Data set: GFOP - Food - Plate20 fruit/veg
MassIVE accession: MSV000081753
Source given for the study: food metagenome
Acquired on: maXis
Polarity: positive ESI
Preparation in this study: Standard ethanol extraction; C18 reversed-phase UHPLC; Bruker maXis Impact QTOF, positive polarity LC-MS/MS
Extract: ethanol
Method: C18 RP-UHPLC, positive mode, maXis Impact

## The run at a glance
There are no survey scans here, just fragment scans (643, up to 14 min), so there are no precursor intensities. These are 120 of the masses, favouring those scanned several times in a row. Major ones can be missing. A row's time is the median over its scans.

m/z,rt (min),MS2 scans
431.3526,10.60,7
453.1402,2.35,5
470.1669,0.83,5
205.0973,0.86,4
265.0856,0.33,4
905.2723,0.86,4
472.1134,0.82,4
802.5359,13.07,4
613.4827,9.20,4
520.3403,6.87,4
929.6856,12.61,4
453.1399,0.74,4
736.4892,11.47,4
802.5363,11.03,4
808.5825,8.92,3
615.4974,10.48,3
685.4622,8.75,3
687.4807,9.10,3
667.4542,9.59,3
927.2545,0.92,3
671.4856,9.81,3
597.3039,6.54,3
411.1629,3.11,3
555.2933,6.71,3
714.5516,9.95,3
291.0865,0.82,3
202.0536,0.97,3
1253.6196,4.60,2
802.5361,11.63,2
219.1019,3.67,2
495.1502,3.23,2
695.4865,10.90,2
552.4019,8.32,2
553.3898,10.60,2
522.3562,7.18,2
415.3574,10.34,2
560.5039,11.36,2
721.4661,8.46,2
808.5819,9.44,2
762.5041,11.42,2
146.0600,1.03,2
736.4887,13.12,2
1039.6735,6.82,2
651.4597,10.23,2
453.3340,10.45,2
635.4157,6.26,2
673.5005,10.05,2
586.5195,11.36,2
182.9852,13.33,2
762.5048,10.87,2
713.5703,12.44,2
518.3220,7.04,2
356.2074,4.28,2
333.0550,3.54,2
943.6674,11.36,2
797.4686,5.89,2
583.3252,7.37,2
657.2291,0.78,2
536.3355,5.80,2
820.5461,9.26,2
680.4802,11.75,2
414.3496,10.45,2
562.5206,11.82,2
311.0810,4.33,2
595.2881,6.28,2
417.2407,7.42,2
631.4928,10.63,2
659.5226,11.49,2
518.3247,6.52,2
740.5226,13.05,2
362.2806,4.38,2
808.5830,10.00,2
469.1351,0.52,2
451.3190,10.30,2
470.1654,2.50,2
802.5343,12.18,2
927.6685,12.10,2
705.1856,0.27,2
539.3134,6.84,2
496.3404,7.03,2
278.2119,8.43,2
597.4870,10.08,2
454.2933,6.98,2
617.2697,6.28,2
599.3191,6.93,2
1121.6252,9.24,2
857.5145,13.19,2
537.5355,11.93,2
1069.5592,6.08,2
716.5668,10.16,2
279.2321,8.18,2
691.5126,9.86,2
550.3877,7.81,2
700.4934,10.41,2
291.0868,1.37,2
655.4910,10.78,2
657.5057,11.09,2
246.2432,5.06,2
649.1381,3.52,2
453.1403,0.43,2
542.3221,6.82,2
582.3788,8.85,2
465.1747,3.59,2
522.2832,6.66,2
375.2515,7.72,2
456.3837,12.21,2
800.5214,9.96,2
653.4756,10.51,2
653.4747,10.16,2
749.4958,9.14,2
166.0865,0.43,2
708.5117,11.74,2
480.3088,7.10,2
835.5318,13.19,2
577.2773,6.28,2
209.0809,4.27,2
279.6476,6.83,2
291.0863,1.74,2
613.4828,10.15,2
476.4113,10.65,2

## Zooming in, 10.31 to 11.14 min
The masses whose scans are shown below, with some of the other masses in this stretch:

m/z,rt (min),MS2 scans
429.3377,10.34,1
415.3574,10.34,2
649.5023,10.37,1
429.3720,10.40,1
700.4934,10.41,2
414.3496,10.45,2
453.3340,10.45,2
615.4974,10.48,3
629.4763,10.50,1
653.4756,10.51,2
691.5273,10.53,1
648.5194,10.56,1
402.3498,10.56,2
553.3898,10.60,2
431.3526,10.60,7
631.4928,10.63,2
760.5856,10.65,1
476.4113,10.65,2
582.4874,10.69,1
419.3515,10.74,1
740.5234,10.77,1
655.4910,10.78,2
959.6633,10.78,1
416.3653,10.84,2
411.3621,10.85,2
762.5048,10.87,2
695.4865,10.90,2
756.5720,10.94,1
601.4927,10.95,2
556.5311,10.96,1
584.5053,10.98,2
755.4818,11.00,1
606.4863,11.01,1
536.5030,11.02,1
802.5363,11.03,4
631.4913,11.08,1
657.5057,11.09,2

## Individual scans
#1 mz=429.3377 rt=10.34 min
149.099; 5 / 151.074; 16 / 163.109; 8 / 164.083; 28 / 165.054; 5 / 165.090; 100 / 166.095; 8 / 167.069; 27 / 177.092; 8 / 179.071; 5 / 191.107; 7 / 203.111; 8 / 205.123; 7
Best ion formula, uncertain: C28H45O3+. Estimated probability 0.53.

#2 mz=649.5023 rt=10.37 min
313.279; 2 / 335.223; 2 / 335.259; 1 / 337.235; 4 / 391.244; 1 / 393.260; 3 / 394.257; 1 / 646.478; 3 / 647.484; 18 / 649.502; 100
Best ion formula, uncertain: C37H70NaO7+.

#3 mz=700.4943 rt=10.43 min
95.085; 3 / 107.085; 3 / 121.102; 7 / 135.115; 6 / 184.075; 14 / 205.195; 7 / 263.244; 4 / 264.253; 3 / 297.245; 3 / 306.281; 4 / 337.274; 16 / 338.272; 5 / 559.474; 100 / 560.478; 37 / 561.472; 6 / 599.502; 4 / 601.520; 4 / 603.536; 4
Ion formula C38H71NO8P+; adduct and structure open. Estimated probability 1.00.

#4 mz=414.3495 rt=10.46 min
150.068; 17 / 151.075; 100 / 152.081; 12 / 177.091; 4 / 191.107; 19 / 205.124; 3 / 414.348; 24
Formula candidates: C24H49NO2P+, score 0.11.

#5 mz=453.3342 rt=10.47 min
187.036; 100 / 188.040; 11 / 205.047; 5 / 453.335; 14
Best ion formula, uncertain: C28H46NaO3+. Estimated probability 0.58.
Ranked candidates for C28H46O3 [M+Na]+: 11% Cc1c(O)cc2c(c1C=O)OC(C)(CCCC(C)CCCC(C)CCCC(C)C)CC2 | 10% Cc1cc(O)c(C=O)c2c1OC(C)(CCCC(C)CCCC(C)CCCC(C)C)CC2 | 6% CC(=O)c1c(O)ccc2c1OC(C)(CCCC(C)CCCC(C)CCCC(C)C)CC2 | 4% CC(=O)c1cc2c(cc1O)OC(C)(CCCC(C)CCCC(C)CCCC(C)C)CC2 | 69% something else

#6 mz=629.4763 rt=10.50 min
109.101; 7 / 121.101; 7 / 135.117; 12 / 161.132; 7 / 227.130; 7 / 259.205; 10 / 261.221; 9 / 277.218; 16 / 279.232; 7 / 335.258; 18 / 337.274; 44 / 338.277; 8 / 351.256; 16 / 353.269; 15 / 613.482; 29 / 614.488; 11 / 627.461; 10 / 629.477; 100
Best ion formula, uncertain: C37H66NaO6+. This spectrum alone may not be enough to confirm it. Estimated probability 0.57.

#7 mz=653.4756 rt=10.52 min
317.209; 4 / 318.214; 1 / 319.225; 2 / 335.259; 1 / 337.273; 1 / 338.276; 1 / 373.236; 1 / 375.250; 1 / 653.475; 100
Best ion formula, uncertain: C39H66NaO6+.

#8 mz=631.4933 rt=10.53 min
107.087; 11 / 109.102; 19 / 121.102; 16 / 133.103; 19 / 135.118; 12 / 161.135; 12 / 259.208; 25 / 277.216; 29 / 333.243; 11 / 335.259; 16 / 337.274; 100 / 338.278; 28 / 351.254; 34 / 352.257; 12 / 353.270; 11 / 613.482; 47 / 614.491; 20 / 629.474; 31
Losses from the precursor: H2O to 613.482. Best ion formula, uncertain: C39H67O6+.

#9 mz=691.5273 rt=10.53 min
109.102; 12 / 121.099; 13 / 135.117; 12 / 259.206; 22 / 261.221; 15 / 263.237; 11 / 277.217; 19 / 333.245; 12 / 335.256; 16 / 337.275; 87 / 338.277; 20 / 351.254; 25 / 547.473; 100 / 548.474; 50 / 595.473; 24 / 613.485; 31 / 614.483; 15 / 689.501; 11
Small ions: 135.117 C10H15+, 109.102 C8H13+.

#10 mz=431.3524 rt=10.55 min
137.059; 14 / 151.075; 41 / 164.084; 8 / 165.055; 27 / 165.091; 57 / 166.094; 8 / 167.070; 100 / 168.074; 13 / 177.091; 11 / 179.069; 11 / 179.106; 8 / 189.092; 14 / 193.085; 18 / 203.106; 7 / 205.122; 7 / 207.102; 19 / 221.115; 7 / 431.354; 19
Best ion formula, uncertain: C28H47O3+. Estimated probability 0.72.

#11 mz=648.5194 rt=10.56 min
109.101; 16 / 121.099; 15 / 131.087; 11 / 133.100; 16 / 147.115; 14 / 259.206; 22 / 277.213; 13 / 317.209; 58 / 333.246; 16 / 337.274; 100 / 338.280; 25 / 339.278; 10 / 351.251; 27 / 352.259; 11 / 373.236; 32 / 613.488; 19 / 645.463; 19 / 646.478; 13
Best ion formula, uncertain: C39H70NO6+. This ion alone may not settle the call.

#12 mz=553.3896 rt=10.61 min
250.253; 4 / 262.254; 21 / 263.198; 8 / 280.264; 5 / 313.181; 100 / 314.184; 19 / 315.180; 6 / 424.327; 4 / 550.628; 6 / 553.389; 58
Best ion formula, uncertain: C30H58NaO5S+. Estimated probability 0.71.
Ranked candidates for C30H58O5S [M+Na]+: 37% Didodecyl 3,3'-sulphinylbispropionate, CCCCCCCCCCCCOC(=O)CC[S+]([O-])CCC(=O)OCCCCCCCCCCCC | 63% something else

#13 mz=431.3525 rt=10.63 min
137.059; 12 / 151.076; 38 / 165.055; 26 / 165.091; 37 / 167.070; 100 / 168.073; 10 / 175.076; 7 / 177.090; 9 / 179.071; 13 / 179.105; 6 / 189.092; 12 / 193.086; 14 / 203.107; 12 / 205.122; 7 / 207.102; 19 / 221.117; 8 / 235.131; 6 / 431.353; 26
Best ion formula, uncertain: C28H47O3+. Estimated probability 0.72.

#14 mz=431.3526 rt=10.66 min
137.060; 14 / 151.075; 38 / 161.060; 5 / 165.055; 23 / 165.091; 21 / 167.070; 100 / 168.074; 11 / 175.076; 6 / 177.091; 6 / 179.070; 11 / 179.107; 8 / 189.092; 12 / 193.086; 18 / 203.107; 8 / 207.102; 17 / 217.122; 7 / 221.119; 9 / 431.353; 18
Best ion formula, uncertain: C28H47O3+. Estimated probability 0.72.

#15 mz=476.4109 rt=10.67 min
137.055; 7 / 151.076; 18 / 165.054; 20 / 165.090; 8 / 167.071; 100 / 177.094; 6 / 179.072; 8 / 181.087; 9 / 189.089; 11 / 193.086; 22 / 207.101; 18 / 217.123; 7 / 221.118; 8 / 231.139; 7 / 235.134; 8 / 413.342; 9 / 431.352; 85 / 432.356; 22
Losses from the precursor: C2H7N to 431.352. Best ion formula, uncertain: C30H54NO3+. This spectrum alone may not be enough to confirm it. Estimated probability 0.77.

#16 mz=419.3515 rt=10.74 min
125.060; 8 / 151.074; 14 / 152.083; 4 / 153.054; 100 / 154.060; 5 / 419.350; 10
Ion C27H47O3+, likely [M+H]+ of C27H46O3; structure open. Estimated probability 0.89.
Ranked candidates for C27H46O3 [M+H]+: 8% CCCCCCCCCCCCCCCCCCCCC1=CC(=O)C=C(OC)C1=O (in silico) | 4% COc1c(O)cc(O)cc1CCC(C)CCCC(C)CCCC(C)CCC=C(C)C | 88% something else

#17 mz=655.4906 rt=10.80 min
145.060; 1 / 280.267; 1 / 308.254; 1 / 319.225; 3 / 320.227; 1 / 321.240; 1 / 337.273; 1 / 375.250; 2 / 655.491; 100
Ion C39H68NaO6+, likely [M+Na]+ of C39H68O6; structure open. Estimated probability 0.75.

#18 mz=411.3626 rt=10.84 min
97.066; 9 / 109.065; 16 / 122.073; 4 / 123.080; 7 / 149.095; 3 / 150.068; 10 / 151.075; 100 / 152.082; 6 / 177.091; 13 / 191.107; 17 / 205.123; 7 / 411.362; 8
Best ion formula, uncertain: C29H47O+. This ion alone may not settle the call. Some main peaks are unassigned, so the spectrum may be mixed.

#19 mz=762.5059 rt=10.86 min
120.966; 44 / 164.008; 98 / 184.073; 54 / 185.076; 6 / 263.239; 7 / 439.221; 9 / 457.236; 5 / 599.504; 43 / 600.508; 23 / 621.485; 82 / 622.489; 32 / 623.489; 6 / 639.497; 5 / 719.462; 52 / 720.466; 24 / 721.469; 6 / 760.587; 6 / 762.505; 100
Ion formula C41H74NNaO8P+; adduct and structure open. Estimated probability 0.95.

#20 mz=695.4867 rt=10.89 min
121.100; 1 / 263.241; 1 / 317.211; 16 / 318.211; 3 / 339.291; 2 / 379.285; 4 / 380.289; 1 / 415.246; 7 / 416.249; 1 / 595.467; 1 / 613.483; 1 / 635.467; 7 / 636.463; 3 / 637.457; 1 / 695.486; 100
Best ion formula, uncertain: C41H68NaO7+. Estimated probability 0.64.
Ranked candidates for C41H68O7 [M+Na]+: 8% CCCCCc1oc(CCCCCCCCC(=O)OC(CO)COC(=O)CCCCCCCCc2oc(CCC)c(C)c2C)c(C)c1C | 7% CCCc1oc(CCCCCCCCCCC(=O)OC(CO)COC(=O)CCCCCCCCc2oc(CCC)c(C)c2C)c(C)c1C | 85% something else

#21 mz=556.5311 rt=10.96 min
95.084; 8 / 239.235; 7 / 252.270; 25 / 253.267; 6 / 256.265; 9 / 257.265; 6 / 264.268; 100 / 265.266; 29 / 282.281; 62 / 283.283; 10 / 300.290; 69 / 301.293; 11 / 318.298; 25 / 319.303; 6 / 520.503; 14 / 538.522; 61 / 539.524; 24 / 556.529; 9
Best ion formula, uncertain: C34H70NO4+. This spectrum alone may not be enough to confirm it.

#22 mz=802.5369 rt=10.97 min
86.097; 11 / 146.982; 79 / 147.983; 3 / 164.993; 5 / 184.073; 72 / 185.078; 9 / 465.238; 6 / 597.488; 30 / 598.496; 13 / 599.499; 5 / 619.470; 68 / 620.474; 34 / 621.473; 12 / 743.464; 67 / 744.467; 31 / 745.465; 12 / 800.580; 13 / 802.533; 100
Ion formula C44H78NNaO8P+; adduct and structure open. Estimated probability 0.94.

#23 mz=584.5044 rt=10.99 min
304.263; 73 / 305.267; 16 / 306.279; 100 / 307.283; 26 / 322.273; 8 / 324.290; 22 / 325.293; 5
Ion C38H66NO3+, likely [M+H]+ of C38H65NO3; structure open. Estimated probability 0.84. Class: Fatty Acyls.
Ranked candidates for C38H65NO3 [M+H]+: 11% CCC=CCC=CCC=CCCCCCCCC(=O)NCCOC(=O)CCCCCCCC=CCC=CCCCCC (in silico) | 89% something else

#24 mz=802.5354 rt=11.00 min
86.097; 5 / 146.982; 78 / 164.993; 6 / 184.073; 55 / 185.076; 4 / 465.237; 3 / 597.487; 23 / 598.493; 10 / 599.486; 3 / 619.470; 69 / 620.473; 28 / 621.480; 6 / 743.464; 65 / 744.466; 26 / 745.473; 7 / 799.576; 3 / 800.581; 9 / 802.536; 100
Ion C44H78NNaO8P+, likely [M+Na]+ of C44H78NO8P; structure open. Estimated probability 0.91. Class: Glycerophospholipids.

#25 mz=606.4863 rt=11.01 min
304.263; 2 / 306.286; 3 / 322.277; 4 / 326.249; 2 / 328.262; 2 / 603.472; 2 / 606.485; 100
Comes out with scan 23, and the two masses fit one molecule, C38H65NO3, as [M+H]+ there and [M+Na]+ here. The ion is then C38H65NNaO3+.

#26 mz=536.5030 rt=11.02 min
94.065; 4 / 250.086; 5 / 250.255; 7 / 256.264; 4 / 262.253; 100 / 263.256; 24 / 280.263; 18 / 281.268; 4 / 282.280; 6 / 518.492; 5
A weak lead: Cer 34:2;O2, C34H65NO3, [M+H]+. Estimated probability 0.54.

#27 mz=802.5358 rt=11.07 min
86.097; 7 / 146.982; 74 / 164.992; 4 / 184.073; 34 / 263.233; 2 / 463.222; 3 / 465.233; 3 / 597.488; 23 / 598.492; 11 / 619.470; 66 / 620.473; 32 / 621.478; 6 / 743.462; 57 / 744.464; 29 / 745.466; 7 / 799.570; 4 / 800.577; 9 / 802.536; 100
Ion C44H78NNaO8P+, likely [M+Na]+ of C44H78NO8P; structure open. Estimated probability 0.90.

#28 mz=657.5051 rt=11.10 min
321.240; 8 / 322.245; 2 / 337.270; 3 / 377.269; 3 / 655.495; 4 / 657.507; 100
Ion C39H70NaO6+, likely [M+Na]+ of C39H70O6; structure open. A better scan would help confirm this. Estimated probability 0.70.

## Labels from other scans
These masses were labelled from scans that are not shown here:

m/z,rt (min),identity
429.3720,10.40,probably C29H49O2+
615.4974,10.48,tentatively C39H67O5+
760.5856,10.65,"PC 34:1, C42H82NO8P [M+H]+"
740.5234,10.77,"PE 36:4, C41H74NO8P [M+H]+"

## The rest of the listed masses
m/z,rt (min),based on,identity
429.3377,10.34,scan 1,tentatively C28H45O3+
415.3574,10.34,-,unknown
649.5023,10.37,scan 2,tentatively C37H70NaO7+
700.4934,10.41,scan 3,C38H71NO8P+
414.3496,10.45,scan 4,unknown
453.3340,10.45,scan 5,tentatively C28H46NaO3+
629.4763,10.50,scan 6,tentatively C37H66NaO6+
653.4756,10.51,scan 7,tentatively C39H66NaO6+
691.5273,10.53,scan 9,unknown
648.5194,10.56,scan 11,tentatively C39H70NO6+
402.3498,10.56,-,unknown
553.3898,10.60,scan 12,tentatively C30H58NaO5S+
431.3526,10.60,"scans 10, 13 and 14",tentatively C28H47O3+
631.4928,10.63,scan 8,tentatively C39H67O6+
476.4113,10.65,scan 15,tentatively C30H54NO3+
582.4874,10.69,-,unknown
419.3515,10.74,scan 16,probably C27H46O3 [M+H]+
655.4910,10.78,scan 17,probably C39H68O6 [M+Na]+
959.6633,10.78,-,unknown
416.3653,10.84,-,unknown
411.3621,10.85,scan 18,tentatively C29H47O+ (the spectrum may be mixed)
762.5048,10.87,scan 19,C41H74NNaO8P+
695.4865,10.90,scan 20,tentatively C41H68NaO7+
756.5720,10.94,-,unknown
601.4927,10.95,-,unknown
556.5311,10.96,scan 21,tentatively C34H70NO4+
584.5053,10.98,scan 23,probably C38H65NO3 [M+H]+
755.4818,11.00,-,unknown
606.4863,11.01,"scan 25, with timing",probably [M+Na]+ of the molecule that gives 584.5053 (C38H65NO3)
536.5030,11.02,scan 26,"tentatively Cer 34:2;O2, C34H65NO3 [M+H]+"
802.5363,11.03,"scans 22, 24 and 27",probably C44H78NO8P [M+Na]+
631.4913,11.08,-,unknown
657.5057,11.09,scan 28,probably C39H70O6 [M+Na]+

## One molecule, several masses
- At 10.98 min, 2 masses probably come from one molecule, C38H65NO3: 584.5053 [M+H]+ and 606.4863 [M+Na]+.